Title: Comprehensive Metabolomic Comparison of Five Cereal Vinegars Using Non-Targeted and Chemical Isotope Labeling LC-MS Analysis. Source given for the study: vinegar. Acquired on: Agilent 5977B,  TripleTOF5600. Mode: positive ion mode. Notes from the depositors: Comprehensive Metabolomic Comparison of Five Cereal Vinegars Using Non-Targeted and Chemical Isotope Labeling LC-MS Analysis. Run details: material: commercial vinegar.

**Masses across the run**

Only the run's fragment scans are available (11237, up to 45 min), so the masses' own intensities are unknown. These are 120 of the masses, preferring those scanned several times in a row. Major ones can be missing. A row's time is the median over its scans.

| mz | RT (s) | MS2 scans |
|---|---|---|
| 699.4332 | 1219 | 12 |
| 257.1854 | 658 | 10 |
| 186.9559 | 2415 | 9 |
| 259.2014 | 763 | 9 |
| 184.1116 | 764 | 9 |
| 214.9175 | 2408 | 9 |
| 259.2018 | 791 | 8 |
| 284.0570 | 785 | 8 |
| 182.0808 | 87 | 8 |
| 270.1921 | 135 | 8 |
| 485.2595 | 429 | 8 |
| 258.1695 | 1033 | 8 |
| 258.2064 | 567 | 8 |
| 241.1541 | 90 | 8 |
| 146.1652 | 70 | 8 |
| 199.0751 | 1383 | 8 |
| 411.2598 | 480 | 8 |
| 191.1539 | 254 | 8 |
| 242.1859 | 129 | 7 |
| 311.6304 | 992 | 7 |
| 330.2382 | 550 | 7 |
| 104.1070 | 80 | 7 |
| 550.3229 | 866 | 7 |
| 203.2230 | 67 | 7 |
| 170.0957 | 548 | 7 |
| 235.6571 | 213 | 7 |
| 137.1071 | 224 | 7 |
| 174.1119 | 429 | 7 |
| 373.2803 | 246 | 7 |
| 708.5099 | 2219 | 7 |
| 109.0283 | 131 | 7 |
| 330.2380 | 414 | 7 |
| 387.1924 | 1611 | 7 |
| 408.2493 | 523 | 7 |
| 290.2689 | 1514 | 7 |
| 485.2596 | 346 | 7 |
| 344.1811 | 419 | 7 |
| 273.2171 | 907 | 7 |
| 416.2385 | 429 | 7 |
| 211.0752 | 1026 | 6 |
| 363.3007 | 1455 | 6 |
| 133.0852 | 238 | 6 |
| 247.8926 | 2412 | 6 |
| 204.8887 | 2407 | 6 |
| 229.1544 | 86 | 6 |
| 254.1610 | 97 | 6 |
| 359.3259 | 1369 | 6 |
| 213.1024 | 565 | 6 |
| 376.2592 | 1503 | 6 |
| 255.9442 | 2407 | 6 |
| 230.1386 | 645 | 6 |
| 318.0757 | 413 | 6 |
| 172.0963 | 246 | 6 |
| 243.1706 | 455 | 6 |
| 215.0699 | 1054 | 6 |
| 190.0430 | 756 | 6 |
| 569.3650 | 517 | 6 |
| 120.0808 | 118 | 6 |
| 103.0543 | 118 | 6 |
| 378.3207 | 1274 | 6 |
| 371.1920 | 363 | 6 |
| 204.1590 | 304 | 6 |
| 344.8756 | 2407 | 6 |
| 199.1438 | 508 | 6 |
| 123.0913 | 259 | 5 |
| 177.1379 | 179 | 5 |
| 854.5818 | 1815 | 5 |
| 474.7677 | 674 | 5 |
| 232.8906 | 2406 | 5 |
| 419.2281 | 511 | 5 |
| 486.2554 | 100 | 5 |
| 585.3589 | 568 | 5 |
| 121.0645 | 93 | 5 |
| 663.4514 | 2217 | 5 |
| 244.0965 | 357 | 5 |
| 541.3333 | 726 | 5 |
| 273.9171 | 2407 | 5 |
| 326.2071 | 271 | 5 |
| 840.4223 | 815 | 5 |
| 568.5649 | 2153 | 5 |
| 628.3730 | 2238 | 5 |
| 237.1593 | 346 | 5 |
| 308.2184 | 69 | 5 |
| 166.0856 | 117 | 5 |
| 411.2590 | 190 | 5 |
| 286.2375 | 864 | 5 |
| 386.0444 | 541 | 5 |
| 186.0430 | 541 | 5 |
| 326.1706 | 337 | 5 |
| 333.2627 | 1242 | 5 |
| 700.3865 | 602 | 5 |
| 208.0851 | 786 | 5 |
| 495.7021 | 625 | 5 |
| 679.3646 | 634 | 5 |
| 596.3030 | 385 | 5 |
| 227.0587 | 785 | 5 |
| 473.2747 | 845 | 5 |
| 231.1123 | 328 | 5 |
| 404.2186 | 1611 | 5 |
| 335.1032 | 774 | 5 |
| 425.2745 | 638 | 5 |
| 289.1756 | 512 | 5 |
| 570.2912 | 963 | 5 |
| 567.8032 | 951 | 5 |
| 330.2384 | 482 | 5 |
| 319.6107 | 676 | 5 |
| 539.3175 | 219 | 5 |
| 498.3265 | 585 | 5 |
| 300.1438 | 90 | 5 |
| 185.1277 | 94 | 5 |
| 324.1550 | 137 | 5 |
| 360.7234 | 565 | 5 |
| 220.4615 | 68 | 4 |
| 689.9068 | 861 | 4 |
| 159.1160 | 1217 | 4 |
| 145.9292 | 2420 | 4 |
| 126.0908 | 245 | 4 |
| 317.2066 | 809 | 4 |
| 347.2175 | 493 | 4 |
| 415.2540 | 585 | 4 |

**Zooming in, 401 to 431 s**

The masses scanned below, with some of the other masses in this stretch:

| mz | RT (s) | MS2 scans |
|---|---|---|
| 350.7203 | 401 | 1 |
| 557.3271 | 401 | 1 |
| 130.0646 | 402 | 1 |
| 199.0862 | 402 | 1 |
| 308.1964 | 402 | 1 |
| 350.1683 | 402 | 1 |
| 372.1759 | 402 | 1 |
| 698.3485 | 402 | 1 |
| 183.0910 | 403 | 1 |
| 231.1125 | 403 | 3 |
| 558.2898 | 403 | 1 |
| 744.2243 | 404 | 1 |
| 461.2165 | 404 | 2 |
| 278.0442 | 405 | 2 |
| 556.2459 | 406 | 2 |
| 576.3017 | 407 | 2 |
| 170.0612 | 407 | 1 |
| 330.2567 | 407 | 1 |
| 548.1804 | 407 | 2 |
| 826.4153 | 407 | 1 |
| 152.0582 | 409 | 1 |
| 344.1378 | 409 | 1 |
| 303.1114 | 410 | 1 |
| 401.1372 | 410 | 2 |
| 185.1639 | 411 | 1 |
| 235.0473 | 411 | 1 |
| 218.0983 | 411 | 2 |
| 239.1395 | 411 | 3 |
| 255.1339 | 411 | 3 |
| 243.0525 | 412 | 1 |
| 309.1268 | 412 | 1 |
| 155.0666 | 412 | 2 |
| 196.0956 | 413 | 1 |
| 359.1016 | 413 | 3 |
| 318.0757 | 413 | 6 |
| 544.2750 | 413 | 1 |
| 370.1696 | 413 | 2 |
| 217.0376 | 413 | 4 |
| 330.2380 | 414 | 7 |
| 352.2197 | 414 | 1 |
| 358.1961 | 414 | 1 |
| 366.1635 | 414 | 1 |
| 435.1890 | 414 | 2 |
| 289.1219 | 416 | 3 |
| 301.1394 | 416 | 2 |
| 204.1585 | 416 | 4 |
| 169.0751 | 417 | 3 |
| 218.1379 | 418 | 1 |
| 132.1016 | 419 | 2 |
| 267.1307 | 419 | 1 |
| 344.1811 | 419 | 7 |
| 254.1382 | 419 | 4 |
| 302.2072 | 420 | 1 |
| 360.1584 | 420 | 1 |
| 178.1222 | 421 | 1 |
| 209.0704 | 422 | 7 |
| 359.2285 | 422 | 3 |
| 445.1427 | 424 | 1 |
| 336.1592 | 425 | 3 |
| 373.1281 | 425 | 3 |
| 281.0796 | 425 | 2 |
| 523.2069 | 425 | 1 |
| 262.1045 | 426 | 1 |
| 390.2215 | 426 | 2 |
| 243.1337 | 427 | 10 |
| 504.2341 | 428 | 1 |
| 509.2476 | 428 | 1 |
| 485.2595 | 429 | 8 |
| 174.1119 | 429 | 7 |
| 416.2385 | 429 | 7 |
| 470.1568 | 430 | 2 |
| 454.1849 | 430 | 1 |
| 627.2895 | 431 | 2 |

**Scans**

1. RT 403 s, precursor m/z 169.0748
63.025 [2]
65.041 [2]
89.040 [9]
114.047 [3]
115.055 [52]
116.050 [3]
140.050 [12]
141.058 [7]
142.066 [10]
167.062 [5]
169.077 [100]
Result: [M+H]+ of C11H8N2; probably 5-Carboline, c1ccc2c(c1)[nH]c1ccncc12 or a near isomer.
Annotated peaks: 115.055 C9H7+; 116.050 C8H6N+; 140.050 C10H6N+; 141.058 C10H7N+•; 142.066 C10H8N+; 169.077 precursor

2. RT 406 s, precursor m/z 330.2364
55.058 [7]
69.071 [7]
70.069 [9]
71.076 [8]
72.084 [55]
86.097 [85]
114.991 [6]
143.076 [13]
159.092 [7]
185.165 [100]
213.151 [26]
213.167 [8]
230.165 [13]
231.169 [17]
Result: [M+H]+ of C16H31N3O4; a weak lead is Val-Val-Ile, CCC(C)C(NC(=O)C(NC(=O)C(N)C(C)C)C(C)C)C(=O)O or something close to it. A better scan would help confirm this.
Structure candidates for C16H31N3O4 [M+H]+, most likely first: Val-Val-Ile, CCC(C)C(NC(=O)C(NC(=O)C(N)C(C)C)C(C)C)C(=O)O (0.17); Val-Ile-Val, CCC(C)C(NC(=O)C(N)C(C)C)C(=O)NC(C(=O)O)C(C)C (0.10); something else (0.73)
Annotated peaks: 69.071 C5H9+; 86.097 C5H12N+; 159.092 C10H11N2+; 185.165 C10H21N2O+; 213.151 C15H19N+•; 230.165 C14H20N3+

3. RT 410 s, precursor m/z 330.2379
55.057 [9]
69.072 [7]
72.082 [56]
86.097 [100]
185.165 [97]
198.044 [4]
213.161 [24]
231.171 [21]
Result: [M+H]+ of C16H31N3O4; a weak lead is Val-Val-Ile, CCC(C)C(NC(=O)C(NC(=O)C(N)C(C)C)C(C)C)C(=O)O or something close to it.
Structure candidates for C16H31N3O4 [M+H]+, most likely first: Val-Val-Ile, CCC(C)C(NC(=O)C(NC(=O)C(N)C(C)C)C(C)C)C(=O)O (0.16); Val-Ile-Val, CCC(C)C(NC(=O)C(N)C(C)C)C(=O)NC(C(=O)O)C(C)C (0.13); something else (0.71)
Annotated peaks: 86.097 C5H12N+; 185.165 C10H21N2O+; 213.161 C11H21N2O2+; 231.171 C11H23N2O3+

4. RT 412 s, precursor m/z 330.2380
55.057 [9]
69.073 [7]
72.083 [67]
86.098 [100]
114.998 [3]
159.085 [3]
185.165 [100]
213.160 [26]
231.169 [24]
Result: Ion formula C16H32N3O4+; adduct and structure open. A better scan would help confirm this. Much of the strong signal is not assigned to this ion.

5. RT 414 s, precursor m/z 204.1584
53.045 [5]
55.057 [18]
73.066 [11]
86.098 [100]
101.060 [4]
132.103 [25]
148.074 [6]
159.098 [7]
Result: C10H22NO3+; most likely C10H21NO3 as [M+H]+. No structure assigned. A better scan would help confirm this.
Structure candidates for C10H21NO3 [M+H]+, most likely first: CC(C)CC(NC(C)(C)CO)C(=O)O (in silico) (0.10); 4-hydroxybutyl 2-amino-4-methylpentanoate, CC(C)CC(N)C(=O)OCCCCO (0.03); something else (0.87)
Annotated peaks: 86.098 C5H12N+

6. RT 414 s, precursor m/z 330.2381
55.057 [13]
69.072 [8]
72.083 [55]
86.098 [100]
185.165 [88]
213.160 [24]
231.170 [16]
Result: Ion formula C16H32N3O4+; adduct and structure open. A better scan would help confirm this.

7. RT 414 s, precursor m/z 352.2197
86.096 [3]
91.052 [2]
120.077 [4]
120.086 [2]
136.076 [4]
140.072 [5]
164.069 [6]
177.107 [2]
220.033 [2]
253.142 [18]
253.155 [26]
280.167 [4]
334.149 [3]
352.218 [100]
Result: Appears at about the same time as scan 2, and together they fit one molecule, C16H31N3O4, as [M+H]+ there and [M+Na]+ here. From this scan alone: Small ions: 140.072 C7H10NO2+, 86.096 C5H12N+.

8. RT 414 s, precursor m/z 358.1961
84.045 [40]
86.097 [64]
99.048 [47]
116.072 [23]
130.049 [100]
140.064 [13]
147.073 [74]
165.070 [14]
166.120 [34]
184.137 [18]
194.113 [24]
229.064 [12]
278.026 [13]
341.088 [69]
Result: C16H28N3O6+; most likely C16H27N3O6 as [M+H]+. No structure assigned.

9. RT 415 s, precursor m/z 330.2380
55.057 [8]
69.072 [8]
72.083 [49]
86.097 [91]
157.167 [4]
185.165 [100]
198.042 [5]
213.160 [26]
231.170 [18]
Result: [M+H]+ of C16H31N3O4; a weak lead is Val-Val-Ile, CCC(C)C(NC(=O)C(NC(=O)C(N)C(C)C)C(C)C)C(=O)O or something close to it.
Structure candidates for C16H31N3O4 [M+H]+, most likely first: Val-Val-Ile, CCC(C)C(NC(=O)C(NC(=O)C(N)C(C)C)C(C)C)C(=O)O (0.16); Val-Ile-Val, CCC(C)C(NC(=O)C(N)C(C)C)C(=O)NC(C(=O)O)C(C)C (0.13); something else (0.71)
Annotated peaks: 86.097 C5H12N+; 185.165 C10H21N2O+; 213.160 C11H21N2O2+; 231.170 C11H23N2O3+

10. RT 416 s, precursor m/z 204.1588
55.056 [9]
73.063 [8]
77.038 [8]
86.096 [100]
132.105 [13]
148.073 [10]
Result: C10H22NO3+; most likely C10H21NO3 as [M+H]+. No structure assigned. Class: Carboxylic acids and derivatives. A better scan would help confirm this.
Structure candidates for C10H21NO3 [M+H]+, most likely first: CC(C)CC(NC(C)(C)CO)C(=O)O (in silico) (0.12); 4-hydroxybutyl 2-amino-4-methylpentanoate, CC(C)CC(N)C(=O)OCCCCO (0.03); something else (0.85)
Annotated peaks: 77.038 C6H5+; 86.096 C5H12N+

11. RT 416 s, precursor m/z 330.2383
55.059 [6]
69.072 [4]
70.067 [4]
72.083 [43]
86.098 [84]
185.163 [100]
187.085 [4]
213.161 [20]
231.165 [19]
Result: Ion formula C16H32N3O4+; adduct and structure open. A better scan would help confirm this.

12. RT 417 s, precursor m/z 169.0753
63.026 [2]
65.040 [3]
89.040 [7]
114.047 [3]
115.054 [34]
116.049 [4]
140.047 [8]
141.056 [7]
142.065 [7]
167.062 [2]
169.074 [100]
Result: Precursor loses HCN to 142.065. Ranked ion formulas (unconfirmed): C11H9N2+ 0.90. The first would be C11H8N2 as [M+H]+. If C11H9N2+: assigned product ions: 142.065 C10H8N+, 116.049 C8H6N+, 115.054 C9H7+.

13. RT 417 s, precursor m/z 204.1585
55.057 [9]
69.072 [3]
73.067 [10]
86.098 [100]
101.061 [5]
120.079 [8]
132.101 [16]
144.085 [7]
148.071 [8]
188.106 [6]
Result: Ion formula probably C10H22NO3+. A better scan would help confirm this. Much of the strong signal is not assigned to this ion.

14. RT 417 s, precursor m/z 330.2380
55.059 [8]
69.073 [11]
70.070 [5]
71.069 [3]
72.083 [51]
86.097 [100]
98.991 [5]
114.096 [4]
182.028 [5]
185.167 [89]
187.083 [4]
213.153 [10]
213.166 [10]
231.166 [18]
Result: Ion formula C16H32N3O4+; adduct and structure open. A better scan would help confirm this. Much of the strong signal is not assigned to this ion.

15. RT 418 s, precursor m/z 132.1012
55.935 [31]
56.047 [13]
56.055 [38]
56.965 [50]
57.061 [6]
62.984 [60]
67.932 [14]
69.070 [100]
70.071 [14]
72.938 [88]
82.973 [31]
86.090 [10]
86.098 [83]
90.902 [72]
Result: [M+H]+ of C6H13NO2; a weak lead is Isoleucine, CCC(C)C(N)C(=O)O or something close to it. Much of the strong signal is not assigned to this ion.

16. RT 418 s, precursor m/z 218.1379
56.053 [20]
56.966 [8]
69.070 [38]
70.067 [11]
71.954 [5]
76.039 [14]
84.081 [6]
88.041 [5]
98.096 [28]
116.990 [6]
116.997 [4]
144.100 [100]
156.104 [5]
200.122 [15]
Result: Ion formula C10H20NO4+; adduct and structure open. A better scan would help confirm this. Much of the strong signal is not assigned to this ion.

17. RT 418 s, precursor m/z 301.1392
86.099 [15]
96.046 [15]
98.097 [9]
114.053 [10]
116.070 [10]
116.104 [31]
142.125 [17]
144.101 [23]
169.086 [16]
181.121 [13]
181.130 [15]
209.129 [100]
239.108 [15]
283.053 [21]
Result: Small ions: 98.097 C6H12N+.

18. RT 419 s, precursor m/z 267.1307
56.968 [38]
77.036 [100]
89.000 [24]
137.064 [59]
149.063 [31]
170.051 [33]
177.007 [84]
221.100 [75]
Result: Ion formula probably C11H20N2NaO4+. This ion alone may not settle the call.

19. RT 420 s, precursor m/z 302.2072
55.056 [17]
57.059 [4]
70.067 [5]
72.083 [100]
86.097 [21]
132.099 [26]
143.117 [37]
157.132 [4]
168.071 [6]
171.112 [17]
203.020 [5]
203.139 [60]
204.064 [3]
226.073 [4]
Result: Ion formula probably C14H28N3O4+. The call may need more than this one scan.

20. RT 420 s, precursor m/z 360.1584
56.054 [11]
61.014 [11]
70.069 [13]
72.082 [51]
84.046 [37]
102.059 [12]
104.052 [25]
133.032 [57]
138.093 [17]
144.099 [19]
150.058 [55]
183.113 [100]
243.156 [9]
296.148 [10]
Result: Ion formula C15H26N3O5S+; adduct and structure open.
Structure candidates, most likely first: Glu-Val-Met, CSCCC(NC(=O)C(NC(=O)C(N)CCC(=O)O)C(C)C)C(=O)O as [M+H-H2O]+ (0.07); CSCCC(NC(=O)C(NC(=O)C1CCC(=O)N1)C(C)C)C(=O)O as [M+H]+ (in silico) (0.03); something else (0.90)
Annotated peaks: 104.052 C4H10NS+; 133.032 C5H9O2S+; 150.058 C5H12NO2S+; 183.113 C9H15N2O2+

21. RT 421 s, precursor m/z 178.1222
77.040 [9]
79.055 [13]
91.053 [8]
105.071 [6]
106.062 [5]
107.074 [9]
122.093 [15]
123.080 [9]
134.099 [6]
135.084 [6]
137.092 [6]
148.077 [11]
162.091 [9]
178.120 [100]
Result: Small ions: 79.055 C6H7+.

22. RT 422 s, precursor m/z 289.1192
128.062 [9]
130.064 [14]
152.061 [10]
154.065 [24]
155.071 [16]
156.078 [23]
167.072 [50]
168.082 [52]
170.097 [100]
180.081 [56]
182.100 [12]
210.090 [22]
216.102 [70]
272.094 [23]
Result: [M+H]+ of C15H16N2O4; a weak lead is O=C(O)CCC1NC(C(=O)O)Cc2c1[nH]c1ccccc21 or something close to it.
Structure candidates for C15H16N2O4 [M+H]+, most likely first: O=C(O)CCC1NC(C(=O)O)Cc2c1[nH]c1ccccc21 (0.37); O=C(O)CCC1(C(=O)O)NCCc2c1[nH]c1ccccc21 (0.07); something else (0.56)
Annotated peaks: 154.065 C11H8N+; 155.071 C8H11O3+; 167.072 C12H9N+•; 168.082 C12H10N+; 170.097 C12H12N+; 180.081 C13H10N+; 210.090 C11H14O4+•; 216.102 C13H14NO2+; 272.094 C15H14NO4+

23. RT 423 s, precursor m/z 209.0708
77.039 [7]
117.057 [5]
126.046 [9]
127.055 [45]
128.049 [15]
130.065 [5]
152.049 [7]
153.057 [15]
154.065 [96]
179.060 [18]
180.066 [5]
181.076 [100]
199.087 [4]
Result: Ion formula C13H9N2O+; adduct and structure open.
Annotated peaks: 77.039 C6H5+; 127.055 C10H7+; 128.049 C9H6N+; 152.049 C11H6N+; 153.057 C11H7N+•; 154.065 C11H8N+; 179.060 C12H7N2+; 181.076 C12H9N2+

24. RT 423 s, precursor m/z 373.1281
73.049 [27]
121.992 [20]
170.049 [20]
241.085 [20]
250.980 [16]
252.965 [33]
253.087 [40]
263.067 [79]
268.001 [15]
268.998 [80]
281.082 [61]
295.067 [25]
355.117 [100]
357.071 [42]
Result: Precursor loses C8H13NO5 to 170.049.

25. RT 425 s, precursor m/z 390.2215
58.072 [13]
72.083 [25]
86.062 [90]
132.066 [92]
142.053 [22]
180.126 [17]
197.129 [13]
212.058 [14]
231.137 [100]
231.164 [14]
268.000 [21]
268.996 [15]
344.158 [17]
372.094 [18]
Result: C17H32N3O7+; most likely C17H31N3O7 as [M+H]+. No structure assigned.
Annotated peaks: 132.066 C5H10NO3+; 142.053 C9H6N2+•; 180.126 C10H16N2O+•; 197.129 C10H17N2O2+; 212.058 C12H8N2O2+•; 231.137 C15H19O2+; 231.164 C15H21NO+•; 344.158 C15H24N2O7+•

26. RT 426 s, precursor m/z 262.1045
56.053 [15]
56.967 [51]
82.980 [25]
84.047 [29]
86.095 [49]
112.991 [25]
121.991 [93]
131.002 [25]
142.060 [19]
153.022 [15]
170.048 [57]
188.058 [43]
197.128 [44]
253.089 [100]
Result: Ion formula probably C12H17NNaO4+. This ion alone may not settle the call. Much of the strong signal is not assigned to this ion.

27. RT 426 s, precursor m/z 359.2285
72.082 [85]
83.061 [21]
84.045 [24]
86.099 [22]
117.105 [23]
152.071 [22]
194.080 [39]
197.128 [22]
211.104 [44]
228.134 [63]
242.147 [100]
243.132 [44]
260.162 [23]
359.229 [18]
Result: Ion formula probably C16H31N4O5+. The call may need more than this one scan.

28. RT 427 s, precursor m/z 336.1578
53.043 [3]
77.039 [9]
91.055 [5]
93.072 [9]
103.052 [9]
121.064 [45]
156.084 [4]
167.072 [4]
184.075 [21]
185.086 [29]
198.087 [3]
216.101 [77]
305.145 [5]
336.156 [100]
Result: Small ions: 91.055 C7H7+, 77.039 C6H5+.

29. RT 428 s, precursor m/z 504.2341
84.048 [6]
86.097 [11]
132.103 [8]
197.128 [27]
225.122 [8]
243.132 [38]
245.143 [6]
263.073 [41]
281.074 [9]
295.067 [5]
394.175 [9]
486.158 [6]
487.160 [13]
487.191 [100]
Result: Small ions: 132.103 C6H14NO2+, 86.097 C5H12N+.

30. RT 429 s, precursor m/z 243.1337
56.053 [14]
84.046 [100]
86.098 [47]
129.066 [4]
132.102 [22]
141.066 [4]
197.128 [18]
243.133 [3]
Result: Ion formula probably C11H19N2O4+. This ion alone may not settle the call.

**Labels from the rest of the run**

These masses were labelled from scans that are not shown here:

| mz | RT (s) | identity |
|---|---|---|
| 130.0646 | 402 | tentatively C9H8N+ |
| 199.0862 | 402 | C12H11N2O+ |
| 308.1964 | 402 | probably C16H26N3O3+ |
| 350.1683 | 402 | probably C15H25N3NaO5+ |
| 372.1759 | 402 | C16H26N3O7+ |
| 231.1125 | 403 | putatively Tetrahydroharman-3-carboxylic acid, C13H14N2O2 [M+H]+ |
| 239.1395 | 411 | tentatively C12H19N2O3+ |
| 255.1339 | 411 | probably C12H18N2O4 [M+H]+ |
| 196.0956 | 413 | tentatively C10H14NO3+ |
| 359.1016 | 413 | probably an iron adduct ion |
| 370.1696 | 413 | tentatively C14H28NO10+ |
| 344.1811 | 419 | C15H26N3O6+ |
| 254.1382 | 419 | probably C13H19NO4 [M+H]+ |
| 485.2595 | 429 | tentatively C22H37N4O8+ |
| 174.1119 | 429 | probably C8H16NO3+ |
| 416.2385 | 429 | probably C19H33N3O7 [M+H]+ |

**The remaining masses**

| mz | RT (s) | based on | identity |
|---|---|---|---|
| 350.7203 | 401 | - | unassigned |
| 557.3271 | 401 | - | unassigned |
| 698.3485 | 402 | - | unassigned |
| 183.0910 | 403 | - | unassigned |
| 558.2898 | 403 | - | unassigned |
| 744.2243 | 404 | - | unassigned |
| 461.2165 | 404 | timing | probably [2M+H]+ of the molecule that gives 231.1125 (putatively Tetrahydroharman-3-carboxylic acid) |
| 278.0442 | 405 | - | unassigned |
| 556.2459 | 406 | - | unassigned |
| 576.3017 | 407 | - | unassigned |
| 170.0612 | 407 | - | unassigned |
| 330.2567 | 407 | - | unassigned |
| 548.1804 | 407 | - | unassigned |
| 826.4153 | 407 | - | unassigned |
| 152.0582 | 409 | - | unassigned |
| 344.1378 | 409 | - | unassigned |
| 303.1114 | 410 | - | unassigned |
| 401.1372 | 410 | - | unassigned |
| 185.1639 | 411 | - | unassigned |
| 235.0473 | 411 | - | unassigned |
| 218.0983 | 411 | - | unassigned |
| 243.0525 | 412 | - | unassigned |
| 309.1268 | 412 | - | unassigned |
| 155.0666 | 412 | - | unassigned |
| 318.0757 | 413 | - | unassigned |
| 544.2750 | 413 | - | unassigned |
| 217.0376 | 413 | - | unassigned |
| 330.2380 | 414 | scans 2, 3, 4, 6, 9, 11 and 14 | tentatively Val-Val-Ile or an isomer, C16H31N3O4 [M+H]+ |
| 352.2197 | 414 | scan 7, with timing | probably [M+Na]+ of the molecule that gives 330.2380 (tentatively Val-Val-Ile or an isomer) |
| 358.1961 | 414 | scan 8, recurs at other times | probably C16H27N3O6 [M+H]+ (perhaps background, or a peak's tail) |
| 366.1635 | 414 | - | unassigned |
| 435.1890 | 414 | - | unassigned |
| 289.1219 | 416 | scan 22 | tentatively O=C(O)CCC1NC(C(=O)O)Cc2c1[nH]c1ccccc21 or an isomer, C15H16N2O4 [M+H]+ |
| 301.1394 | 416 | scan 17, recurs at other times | unassigned (perhaps background, or a peak's tail) |
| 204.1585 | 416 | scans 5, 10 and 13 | probably C10H21NO3 [M+H]+ |
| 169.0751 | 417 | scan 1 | likely 5-Carboline or an isomer, C11H8N2 [M+H]+ |
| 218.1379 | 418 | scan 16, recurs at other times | probably C10H20NO4+ (the spectrum may be mixed) (perhaps background, or a peak's tail) |
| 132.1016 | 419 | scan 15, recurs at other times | tentatively Isoleucine or an isomer, C6H13NO2 [M+H]+ (the spectrum may be mixed) (perhaps background, or a peak's tail) |
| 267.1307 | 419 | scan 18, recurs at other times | tentatively C11H20N2NaO4+ (perhaps background, or a peak's tail) |
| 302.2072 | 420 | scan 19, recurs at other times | tentatively C14H28N3O4+ (perhaps background, or a peak's tail) |
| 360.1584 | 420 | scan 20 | C15H26N3O5S+ |
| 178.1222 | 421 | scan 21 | unassigned |
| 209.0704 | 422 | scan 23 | C13H9N2O+ |
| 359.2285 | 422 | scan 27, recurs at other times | tentatively C16H31N4O5+ (perhaps background, or a peak's tail) |
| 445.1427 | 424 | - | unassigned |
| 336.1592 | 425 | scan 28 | unassigned |
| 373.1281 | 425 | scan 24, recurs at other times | unassigned (perhaps background, or a peak's tail) |
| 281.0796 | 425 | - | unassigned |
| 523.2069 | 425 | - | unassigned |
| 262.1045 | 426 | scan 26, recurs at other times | tentatively C12H17NNaO4+ (the spectrum may be mixed) (perhaps background, or a peak's tail) |
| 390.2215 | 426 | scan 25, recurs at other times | probably C17H31N3O7 [M+H]+ (perhaps background, or a peak's tail) |
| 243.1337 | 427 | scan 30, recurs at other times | tentatively C11H19N2O4+ (perhaps background, or a peak's tail) |
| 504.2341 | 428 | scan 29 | unassigned |
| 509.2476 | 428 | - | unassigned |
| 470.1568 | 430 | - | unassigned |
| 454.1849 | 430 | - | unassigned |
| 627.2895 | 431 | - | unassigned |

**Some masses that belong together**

- At 403 s, 2 masses probably come from one molecule, putatively Tetrahydroharman-3-carboxylic acid (C13H14N2O2): 231.1125 [M+H]+ and 461.2165 [2M+H]+.
- At 414 s, 2 masses probably come from one molecule, tentatively Val-Val-Ile or an isomer (C16H31N3O4): 330.2380 [M+H]+ and 352.2197 [M+Na]+.